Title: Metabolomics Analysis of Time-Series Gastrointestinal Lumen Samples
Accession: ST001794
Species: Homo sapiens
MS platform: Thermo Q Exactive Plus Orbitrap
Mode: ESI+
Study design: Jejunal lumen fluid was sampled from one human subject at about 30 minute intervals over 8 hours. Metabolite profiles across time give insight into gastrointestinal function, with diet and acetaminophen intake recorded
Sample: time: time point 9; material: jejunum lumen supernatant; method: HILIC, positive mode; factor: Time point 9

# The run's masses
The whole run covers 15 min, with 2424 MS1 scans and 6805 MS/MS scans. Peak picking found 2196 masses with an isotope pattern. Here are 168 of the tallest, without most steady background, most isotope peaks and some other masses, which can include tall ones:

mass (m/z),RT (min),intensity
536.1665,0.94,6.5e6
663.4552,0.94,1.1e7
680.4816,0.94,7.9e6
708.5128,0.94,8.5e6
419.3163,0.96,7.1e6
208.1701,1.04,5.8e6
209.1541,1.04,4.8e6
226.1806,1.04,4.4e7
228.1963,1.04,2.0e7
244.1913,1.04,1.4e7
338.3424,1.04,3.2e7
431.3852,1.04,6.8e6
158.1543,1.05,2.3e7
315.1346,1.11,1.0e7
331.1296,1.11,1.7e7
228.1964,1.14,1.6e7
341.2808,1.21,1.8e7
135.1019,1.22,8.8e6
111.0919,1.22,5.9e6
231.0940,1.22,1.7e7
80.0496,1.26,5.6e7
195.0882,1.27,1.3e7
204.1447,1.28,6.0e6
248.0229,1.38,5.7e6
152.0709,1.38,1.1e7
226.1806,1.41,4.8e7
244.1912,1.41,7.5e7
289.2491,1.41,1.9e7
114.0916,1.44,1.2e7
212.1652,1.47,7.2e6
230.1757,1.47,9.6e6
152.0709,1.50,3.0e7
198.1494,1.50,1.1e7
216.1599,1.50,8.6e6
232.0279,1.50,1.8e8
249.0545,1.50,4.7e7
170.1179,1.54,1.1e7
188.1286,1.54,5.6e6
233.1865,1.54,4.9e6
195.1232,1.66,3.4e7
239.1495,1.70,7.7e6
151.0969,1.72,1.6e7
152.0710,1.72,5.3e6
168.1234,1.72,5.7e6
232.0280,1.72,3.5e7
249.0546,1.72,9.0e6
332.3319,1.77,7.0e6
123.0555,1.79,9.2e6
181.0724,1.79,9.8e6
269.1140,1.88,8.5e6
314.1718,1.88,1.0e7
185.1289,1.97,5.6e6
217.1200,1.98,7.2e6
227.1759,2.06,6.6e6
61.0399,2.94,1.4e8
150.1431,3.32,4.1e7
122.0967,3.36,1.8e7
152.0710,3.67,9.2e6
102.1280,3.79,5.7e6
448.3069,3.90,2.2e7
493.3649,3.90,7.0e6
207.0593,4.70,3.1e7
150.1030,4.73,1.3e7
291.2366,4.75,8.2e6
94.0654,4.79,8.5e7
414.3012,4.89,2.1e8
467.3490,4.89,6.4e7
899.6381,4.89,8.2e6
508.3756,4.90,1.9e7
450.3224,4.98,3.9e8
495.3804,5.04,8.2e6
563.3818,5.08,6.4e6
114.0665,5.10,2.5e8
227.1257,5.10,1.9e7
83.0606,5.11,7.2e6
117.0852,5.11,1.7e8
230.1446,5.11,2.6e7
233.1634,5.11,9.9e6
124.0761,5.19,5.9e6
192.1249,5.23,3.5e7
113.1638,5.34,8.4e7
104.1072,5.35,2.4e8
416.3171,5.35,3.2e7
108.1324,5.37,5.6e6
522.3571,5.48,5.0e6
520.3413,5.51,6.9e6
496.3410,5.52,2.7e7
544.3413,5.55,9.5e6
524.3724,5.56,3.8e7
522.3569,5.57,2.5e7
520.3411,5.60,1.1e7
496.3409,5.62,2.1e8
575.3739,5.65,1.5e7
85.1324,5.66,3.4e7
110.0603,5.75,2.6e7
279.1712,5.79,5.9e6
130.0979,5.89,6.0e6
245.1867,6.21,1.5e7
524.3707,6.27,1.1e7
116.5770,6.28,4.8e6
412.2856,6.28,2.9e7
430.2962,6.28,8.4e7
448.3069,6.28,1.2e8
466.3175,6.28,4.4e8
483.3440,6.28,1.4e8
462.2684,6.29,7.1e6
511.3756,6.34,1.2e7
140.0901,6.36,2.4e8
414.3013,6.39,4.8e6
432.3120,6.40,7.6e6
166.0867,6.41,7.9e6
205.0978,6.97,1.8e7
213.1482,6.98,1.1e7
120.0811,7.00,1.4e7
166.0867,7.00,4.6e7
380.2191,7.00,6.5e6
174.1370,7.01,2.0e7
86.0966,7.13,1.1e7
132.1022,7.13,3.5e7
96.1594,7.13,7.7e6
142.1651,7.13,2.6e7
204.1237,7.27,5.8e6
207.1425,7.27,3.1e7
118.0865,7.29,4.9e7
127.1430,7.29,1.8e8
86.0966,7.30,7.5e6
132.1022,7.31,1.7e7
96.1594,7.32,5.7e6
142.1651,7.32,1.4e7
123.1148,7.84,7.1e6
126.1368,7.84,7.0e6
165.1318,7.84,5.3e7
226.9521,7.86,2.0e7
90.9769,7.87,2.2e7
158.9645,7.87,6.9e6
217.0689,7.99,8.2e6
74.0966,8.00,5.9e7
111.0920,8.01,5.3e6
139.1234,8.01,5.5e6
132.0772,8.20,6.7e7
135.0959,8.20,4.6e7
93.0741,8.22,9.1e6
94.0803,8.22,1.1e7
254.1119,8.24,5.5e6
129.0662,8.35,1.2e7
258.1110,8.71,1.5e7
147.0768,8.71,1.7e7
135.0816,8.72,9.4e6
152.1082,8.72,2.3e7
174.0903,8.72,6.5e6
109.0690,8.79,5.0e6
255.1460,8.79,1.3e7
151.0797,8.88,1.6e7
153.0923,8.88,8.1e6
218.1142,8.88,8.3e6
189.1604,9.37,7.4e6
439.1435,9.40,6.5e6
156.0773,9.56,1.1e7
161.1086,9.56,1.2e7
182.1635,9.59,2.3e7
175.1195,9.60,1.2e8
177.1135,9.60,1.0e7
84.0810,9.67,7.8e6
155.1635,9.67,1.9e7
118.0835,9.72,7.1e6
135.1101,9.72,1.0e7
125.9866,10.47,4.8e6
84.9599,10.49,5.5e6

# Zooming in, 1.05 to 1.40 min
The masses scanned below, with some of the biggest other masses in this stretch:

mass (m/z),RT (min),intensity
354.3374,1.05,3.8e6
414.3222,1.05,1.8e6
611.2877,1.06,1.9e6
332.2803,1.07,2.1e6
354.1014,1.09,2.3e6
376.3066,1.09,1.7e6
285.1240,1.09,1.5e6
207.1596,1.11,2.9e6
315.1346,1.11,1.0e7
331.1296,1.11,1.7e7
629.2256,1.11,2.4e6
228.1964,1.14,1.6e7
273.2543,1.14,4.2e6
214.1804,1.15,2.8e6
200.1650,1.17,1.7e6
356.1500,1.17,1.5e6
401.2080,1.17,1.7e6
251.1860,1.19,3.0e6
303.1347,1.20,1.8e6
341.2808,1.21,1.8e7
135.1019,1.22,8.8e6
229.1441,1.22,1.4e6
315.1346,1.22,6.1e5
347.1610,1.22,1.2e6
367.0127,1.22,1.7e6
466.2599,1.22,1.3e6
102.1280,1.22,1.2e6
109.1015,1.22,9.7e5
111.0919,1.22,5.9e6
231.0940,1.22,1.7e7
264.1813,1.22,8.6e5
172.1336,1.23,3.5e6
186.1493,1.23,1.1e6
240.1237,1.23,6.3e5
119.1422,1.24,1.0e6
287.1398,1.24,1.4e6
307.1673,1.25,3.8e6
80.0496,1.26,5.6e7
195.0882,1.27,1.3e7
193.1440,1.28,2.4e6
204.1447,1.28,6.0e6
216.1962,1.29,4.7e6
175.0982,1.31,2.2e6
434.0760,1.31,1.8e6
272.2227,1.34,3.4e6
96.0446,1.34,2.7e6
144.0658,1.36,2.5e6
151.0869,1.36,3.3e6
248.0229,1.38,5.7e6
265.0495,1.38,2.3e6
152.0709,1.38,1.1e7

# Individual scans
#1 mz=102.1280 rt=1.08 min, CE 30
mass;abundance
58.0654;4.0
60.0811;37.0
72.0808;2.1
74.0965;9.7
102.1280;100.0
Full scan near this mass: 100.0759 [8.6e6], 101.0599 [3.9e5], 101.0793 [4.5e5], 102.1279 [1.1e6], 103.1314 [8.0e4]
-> The ion is C6H16N+. Estimated probability 1.00. Likely class: Organonitrogen compounds.
Fragment ions:
  102.1280: precursor
  74.0965: C4H12N+ (C2H4 lost)
  72.0808: C4H10N+ (C2H6 lost)
  60.0811: C3H10N+ (C3H6 lost)
  58.0654: C3H8N+ (C3H8 lost)

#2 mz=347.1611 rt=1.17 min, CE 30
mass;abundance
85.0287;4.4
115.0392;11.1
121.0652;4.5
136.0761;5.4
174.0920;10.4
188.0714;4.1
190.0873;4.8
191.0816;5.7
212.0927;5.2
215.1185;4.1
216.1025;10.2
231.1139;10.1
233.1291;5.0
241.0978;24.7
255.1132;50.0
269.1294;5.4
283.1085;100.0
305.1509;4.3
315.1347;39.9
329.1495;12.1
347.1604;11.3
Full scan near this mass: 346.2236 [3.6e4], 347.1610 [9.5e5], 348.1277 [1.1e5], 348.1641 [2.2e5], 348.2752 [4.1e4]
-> C18H23N2O5+; most likely C18H22N2O5 as [M+H]+. No structure assigned. Estimated probability 0.89.
Fragment ions:
  347.1604: precursor
  329.1495: C18H21N2O4+ (H2O lost)
  315.1347: C17H19N2O4+ (CH4O lost)
  305.1509: C16H21N2O4+ (C2H2O lost)
  283.1085: C16H15N2O3+
  269.1294: C16H17N2O2+ (C2H6O3 lost)
  255.1132: C15H15N2O2+ (C3H8O3 lost)
  241.0978: C14H13N2O2+
  233.1291: C13H17N2O2+
  231.1139: C13H15N2O2+
  216.1025: C13H14NO2+
  215.1185: C13H15N2O+
  212.0927: C10H14NO4+
  191.0816: C10H11N2O2+
  190.0873: C11H12NO2+
  188.0714: C11H10NO2+
  174.0920: C11H12NO+
  136.0761: C8H10NO+
  121.0652: C8H9O+
  115.0392: C5H7O3+
  85.0287: C4H5O2+

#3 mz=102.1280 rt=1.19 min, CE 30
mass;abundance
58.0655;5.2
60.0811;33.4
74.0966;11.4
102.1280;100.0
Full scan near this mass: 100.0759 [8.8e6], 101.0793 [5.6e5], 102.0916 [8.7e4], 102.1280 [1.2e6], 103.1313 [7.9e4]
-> The ion is C6H16N+. Estimated probability 1.00. Likely class: Organonitrogen compounds.
Fragment ions:
  102.1280: precursor
  74.0966: C4H12N+ (C2H4 lost)
  60.0811: C3H10N+ (C3H6 lost)
  58.0655: C3H8N+ (C3H8 lost)

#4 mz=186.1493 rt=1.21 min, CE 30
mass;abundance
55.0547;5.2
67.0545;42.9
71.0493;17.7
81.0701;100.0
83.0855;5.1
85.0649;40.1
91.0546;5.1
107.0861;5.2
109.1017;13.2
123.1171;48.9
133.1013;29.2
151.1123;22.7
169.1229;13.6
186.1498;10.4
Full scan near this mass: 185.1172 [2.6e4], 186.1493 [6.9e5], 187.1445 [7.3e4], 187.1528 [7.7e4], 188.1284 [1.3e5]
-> The ion is C10H20NO2+. Estimated probability 1.00.
Fragment ions:
  186.1498: precursor
  169.1229: C10H17O2+ (NH3 lost)
  151.1123: C10H15O+ (H2O + NH3 lost)
  133.1013: C10H13+ (2 H2O + NH3 lost)
  123.1171: C9H15+ (CH5NO2 lost)
  109.1017: C8H13+ (C2H7NO2 lost)
  107.0861: C8H11+
  91.0546: C7H7+
  85.0649: C5H9O+
  83.0855: C6H11+
  81.0701: C6H9+
  71.0493: C4H7O+
  67.0545: C5H7+
  55.0547: C4H7+

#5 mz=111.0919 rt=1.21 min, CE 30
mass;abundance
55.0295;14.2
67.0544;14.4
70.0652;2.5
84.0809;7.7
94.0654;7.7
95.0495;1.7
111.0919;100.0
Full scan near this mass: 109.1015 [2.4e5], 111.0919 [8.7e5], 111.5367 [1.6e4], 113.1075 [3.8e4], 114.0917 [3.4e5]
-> The ion is C6H11N2+. Estimated probability 1.00.
Fragment ions:
  111.0919: precursor
  94.0654: C6H8N+ (NH3 lost)
  84.0809: C5H10N+ (HCN lost)
  70.0652: C4H8N+ (C2H3N lost)
  67.0544: C5H7+ (CH4N2 lost)
  55.0295: C2H3N2+ (C4H8 lost)

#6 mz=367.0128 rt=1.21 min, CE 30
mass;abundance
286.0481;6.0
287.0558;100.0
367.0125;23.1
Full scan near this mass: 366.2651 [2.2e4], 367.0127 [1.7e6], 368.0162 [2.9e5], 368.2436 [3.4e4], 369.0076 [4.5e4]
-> Best ion formula, uncertain: C15H11O9S+. Estimated probability 0.51.
Fragment ions:
  367.0125: precursor
  287.0558: C15H11O6+ (SO3 lost)

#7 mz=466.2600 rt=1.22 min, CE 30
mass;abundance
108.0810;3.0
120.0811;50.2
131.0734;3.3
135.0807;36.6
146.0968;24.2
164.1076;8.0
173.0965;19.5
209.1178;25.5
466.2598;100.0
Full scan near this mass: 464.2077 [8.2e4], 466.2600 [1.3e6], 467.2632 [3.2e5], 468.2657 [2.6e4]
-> Best ion formula, uncertain: C28H36NO5+. Estimated probability 0.51.
Fragment ions:
  466.2598: precursor
  209.1178: C12H17O3+
  173.0965: C12H13O+
  164.1076: C10H14NO+
  146.0968: C10H12N+
  135.0807: C9H11O+
  120.0811: C8H10N+
  108.0810: C7H10N+

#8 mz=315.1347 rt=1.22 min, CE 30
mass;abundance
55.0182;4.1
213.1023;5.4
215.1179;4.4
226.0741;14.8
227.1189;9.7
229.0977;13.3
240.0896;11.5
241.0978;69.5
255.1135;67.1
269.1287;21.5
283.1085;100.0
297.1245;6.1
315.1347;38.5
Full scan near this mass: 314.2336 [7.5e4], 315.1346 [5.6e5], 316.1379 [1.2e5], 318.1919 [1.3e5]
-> Appears at about the same time as scan 2, which has this ion among its fragments, so it may be a piece formed before the scan. Going by this scan only: The ion is C17H19N2O4+. Estimated probability 1.00.
Fragment ions:
  315.1347: precursor
  297.1245: C17H17N2O3+ (H2O lost)
  283.1085: C16H15N2O3+ (CH4O lost)
  269.1287: C16H17N2O2+ (CH2O2 lost)
  255.1135: C15H15N2O2+ (C2H4O2 lost)
  241.0978: C14H13N2O2+ (C3H6O2 lost)
  240.0896: C14H12N2O2+•
  229.0977: C13H13N2O2+ (C4H6O2 lost)
  227.1189: C14H15N2O+ (C3H4O3 lost)
  226.0741: C13H10N2O2+•
  215.1179: C13H15N2O+
  213.1023: C13H13N2O+
  55.0182: C3H3O+

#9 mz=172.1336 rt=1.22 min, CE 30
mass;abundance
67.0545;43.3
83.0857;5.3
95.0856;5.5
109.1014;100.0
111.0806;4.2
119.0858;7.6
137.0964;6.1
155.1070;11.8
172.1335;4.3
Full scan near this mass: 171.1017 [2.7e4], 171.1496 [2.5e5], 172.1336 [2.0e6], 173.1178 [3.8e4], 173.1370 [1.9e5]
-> The ion is C9H18NO2+. Estimated probability 1.00.
Fragment ions:
  172.1335: precursor
  155.1070: C9H15O2+ (NH3 lost)
  137.0964: C9H13O+ (H2O + NH3 lost)
  119.0858: C9H11+ (2 H2O + NH3 lost)
  111.0806: C7H11O+ (C2H7NO lost)
  109.1014: C8H13+ (CH5NO2 lost)
  95.0856: C7H11+ (C2H7NO2 lost)
  83.0857: C6H11+ (C3H7NO2 lost)
  67.0545: C5H7+

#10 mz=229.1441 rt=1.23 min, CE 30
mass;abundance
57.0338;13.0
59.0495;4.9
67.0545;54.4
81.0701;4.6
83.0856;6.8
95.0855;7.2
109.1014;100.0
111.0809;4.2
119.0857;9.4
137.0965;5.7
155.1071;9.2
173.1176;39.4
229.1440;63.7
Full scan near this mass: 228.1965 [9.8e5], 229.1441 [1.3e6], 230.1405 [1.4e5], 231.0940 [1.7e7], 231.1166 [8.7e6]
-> The ion is C12H21O4+. Estimated probability 1.00.
Fragment ions:
  229.1440: precursor
  173.1176: C9H17O3+ (C3H4O lost)
  155.1071: C9H15O2+ (C3H6O2 lost)
  137.0965: C9H13O+ (C3H8O3 lost)
  119.0857: C9H11+
  111.0809: C7H11O+
  109.1014: C8H13+
  95.0855: C7H11+
  83.0856: C6H11+
  81.0701: C6H9+
  67.0545: C5H7+
  59.0495: C3H7O+
  57.0338: C3H5O+

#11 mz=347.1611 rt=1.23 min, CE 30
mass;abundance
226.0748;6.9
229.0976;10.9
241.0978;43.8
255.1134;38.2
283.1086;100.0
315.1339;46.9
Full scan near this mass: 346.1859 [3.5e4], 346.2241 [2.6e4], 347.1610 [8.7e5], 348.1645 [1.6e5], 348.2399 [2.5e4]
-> C18H23N2O5+; most likely C18H22N2O5 as [M+H]+. No structure assigned. Estimated probability 0.97.
Fragment ions:
  315.1339: C17H19N2O4+ (CH4O lost)
  283.1086: C16H15N2O3+
  255.1134: C15H15N2O2+ (C3H8O3 lost)
  241.0978: C14H13N2O2+
  229.0976: C13H13N2O2+

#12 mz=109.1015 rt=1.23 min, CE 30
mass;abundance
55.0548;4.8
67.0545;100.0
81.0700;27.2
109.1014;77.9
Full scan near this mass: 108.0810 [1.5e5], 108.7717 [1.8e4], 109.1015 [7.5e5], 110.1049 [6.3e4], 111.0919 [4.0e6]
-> Appears at about the same time as scan 4, whose fragments include this mass, so it may be a piece broken off in the ion source. Without that clue: The ion is C8H13+. Estimated probability 1.00.
Fragment ions:
  109.1014: precursor
  81.0700: C6H9+ (C2H4 lost)
  67.0545: C5H7+ (C3H6 lost)
  55.0548: C4H7+ (C4H6 lost)

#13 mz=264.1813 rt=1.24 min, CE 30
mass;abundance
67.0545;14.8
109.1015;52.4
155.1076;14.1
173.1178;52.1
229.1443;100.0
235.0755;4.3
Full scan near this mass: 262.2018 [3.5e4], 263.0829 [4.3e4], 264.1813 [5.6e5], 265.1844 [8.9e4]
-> The ion is C12H26NO5+. Estimated probability 1.00. Likely class: Glycerolipids.
Fragment ions:
  229.1443: C12H21O4+ (H2O + NH3 lost)
  173.1178: C9H17O3+ (C3H9NO2 lost)
  155.1076: C9H15O2+
  109.1015: C8H13+
  67.0545: C5H7+

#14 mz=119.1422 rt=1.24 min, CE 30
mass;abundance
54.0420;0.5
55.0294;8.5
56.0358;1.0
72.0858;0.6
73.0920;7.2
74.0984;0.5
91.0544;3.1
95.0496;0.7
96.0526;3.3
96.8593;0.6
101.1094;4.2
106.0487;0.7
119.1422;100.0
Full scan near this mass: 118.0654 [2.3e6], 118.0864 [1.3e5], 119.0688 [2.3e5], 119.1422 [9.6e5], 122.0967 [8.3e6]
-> No formula scored well. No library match.

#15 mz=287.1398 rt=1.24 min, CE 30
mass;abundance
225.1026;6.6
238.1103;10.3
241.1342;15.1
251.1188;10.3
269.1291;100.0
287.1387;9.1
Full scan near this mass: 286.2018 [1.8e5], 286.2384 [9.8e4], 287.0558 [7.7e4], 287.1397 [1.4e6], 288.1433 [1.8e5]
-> C16H19N2O3+; most likely C16H18N2O3 as [M+H]+. No structure assigned. Estimated probability 0.88.
Fragment ions:
  287.1387: precursor
  269.1291: C16H17N2O2+ (H2O lost)
  251.1188: C16H15N2O+ (2 H2O lost)
  241.1342: C15H17N2O+ (CH2O2 lost)
  238.1103: C15H14N2O+•
  225.1026: C14H13N2O+ (C2H6O2 lost)

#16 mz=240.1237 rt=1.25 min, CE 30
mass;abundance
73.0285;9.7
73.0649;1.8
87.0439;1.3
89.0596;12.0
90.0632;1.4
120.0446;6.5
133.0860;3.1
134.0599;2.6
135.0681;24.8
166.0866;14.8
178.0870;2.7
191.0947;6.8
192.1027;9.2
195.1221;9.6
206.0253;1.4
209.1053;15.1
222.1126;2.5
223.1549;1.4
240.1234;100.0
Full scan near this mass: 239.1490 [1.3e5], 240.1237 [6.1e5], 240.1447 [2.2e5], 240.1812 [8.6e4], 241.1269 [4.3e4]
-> Best ion formula, uncertain: C12H18NO4+. Estimated probability 0.73.
Fragment ions:
  240.1234: precursor
  222.1126: C12H16NO3+ (H2O lost)
  209.1053: C11H15NO3+•
  192.1027: C11H14NO2+ (CH4O2 lost)
  191.0947: C11H13NO2+•
  178.0870: C10H12NO2+ (C2H6O2 lost)
  166.0866: C9H12NO2+ (C3H6O2 lost)
  135.0681: C8H9NO+•
  134.0599: C8H8NO+
  133.0860: C6H13O3+
  120.0446: C7H6NO+
  89.0596: C4H9O2+
  87.0439: C4H7O2+
  73.0649: C4H9O+
  73.0285: C3H5O2+

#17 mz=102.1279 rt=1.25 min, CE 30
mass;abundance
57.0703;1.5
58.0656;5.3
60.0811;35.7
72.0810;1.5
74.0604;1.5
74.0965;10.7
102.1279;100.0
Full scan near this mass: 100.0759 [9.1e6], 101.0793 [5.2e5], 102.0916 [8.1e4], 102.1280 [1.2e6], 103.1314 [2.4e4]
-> The ion is C6H16N+. Estimated probability 1.00. Likely class: Organonitrogen compounds.
Fragment ions:
  102.1279: precursor
  74.0965: C4H12N+ (C2H4 lost)
  72.0810: C4H10N+ (C2H6 lost)
  60.0811: C3H10N+ (C3H6 lost)
  58.0656: C3H8N+ (C3H8 lost)
  57.0703: C4H9+ (C2H7N lost)

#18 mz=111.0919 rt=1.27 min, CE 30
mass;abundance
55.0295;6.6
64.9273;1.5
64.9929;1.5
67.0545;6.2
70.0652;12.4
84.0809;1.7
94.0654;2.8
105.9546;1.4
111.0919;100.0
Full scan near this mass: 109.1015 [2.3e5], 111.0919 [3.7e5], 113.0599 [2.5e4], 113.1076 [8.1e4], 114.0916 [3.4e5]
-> The ion is C6H11N2+. Estimated probability 1.00.
Fragment ions:
  111.0919: precursor
  94.0654: C6H8N+ (NH3 lost)
  84.0809: C5H10N+ (HCN lost)
  70.0652: C4H8N+ (C2H3N lost)
  67.0545: C5H7+ (CH4N2 lost)
  55.0295: C2H3N2+ (C4H8 lost)

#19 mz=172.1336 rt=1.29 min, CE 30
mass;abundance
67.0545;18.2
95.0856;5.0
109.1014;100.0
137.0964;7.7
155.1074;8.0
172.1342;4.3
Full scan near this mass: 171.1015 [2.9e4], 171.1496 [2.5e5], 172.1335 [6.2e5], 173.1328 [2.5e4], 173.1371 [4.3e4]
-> C9H18NO2+; most likely C9H14O2 as [M+NH4]+. No structure assigned. Estimated probability 0.81.
Fragment ions:
  172.1342: precursor
  155.1074: C9H15O2+ (NH3 lost)
  137.0964: C9H13O+ (H2O + NH3 lost)
  109.1014: C8H13+ (CH5NO2 lost)
  95.0856: C7H11+ (C2H7NO2 lost)
  67.0545: C5H7+

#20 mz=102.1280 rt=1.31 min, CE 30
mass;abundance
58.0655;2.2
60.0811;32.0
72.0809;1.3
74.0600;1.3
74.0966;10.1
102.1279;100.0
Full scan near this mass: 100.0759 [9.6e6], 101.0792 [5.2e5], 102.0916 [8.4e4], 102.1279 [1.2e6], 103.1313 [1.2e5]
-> The ion is C6H16N+. Estimated probability 1.00. Likely class: Organonitrogen compounds.
Fragment ions:
  102.1279: precursor
  74.0966: C4H12N+ (C2H4 lost)
  72.0809: C4H10N+ (C2H6 lost)
  60.0811: C3H10N+ (C3H6 lost)
  58.0655: C3H8N+ (C3H8 lost)

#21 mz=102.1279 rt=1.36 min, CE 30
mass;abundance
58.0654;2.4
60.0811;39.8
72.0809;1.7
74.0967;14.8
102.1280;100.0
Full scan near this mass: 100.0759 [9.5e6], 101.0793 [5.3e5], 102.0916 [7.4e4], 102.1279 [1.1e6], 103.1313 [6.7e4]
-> The ion is C6H16N+. Estimated probability 1.00. Likely class: Organonitrogen compounds.
Fragment ions:
  102.1280: precursor
  74.0967: C4H12N+ (C2H4 lost)
  72.0809: C4H10N+ (C2H6 lost)
  60.0811: C3H10N+ (C3H6 lost)
  58.0654: C3H8N+ (C3H8 lost)

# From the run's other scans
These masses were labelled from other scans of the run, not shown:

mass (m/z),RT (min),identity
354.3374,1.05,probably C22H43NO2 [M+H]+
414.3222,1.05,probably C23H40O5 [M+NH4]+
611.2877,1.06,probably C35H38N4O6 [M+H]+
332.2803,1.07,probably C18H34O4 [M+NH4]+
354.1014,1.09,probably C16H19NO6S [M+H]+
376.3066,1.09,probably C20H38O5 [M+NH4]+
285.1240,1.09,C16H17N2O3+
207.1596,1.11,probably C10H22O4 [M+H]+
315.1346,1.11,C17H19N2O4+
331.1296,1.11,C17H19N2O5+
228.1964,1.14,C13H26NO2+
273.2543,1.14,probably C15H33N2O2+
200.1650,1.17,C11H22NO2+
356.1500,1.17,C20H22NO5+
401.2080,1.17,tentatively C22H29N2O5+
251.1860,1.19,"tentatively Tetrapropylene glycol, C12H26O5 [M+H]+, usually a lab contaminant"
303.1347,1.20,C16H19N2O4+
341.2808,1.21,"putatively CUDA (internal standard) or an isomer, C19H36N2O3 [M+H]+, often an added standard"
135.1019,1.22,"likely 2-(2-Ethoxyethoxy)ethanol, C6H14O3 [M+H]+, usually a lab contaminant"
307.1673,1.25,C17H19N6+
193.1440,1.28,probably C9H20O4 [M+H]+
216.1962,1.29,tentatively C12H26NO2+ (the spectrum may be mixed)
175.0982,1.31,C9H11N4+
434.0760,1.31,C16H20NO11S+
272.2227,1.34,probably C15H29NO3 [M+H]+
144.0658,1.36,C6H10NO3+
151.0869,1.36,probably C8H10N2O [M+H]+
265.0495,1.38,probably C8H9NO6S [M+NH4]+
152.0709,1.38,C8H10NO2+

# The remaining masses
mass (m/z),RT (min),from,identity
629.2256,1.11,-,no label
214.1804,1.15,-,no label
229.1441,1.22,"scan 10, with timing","C12H21O4+, probably an in-source fragment of the molecule that gives 264.1813 (C12H26NO5+)"
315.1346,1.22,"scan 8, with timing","C17H19N2O4+, probably an in-source fragment of the molecule that gives 347.1610 (C18H22N2O5)"
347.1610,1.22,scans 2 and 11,probably C18H22N2O5 [M+H]+
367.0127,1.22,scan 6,tentatively C15H11O9S+
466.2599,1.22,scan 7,tentatively C28H36NO5+
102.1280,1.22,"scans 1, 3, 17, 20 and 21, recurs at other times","C6H16N+ (perhaps background, or a peak's tail)"
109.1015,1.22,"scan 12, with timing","C8H13+, probably an in-source fragment of the molecule that gives 172.1336 (C9H14O2)"
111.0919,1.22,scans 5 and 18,C6H11N2+
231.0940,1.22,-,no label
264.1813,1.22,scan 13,C12H26NO5+
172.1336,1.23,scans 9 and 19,probably C9H14O2 [M+NH4]+
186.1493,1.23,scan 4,C10H20NO2+
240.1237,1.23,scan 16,tentatively C12H18NO4+
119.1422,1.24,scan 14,no label
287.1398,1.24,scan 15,probably C16H18N2O3 [M+H]+
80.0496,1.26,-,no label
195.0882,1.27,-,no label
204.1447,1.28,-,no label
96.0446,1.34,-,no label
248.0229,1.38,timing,probably [M+H]+ of the molecule that gives 265.0495 (C8H9NO6S)

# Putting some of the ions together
- At 1.22 min, 2 masses probably come from one molecule, C18H22N2O5: 347.1610 [M+H]+ and 315.1346 fragment.
- At 1.23 min, 2 masses probably come from one molecule, C9H14O2: 172.1336 [M+NH4]+ and 109.1015 fragment.
- At 1.38 min, 2 masses probably come from one molecule, C8H9NO6S: 265.0495 [M+NH4]+ and 248.0229 [M+H]+.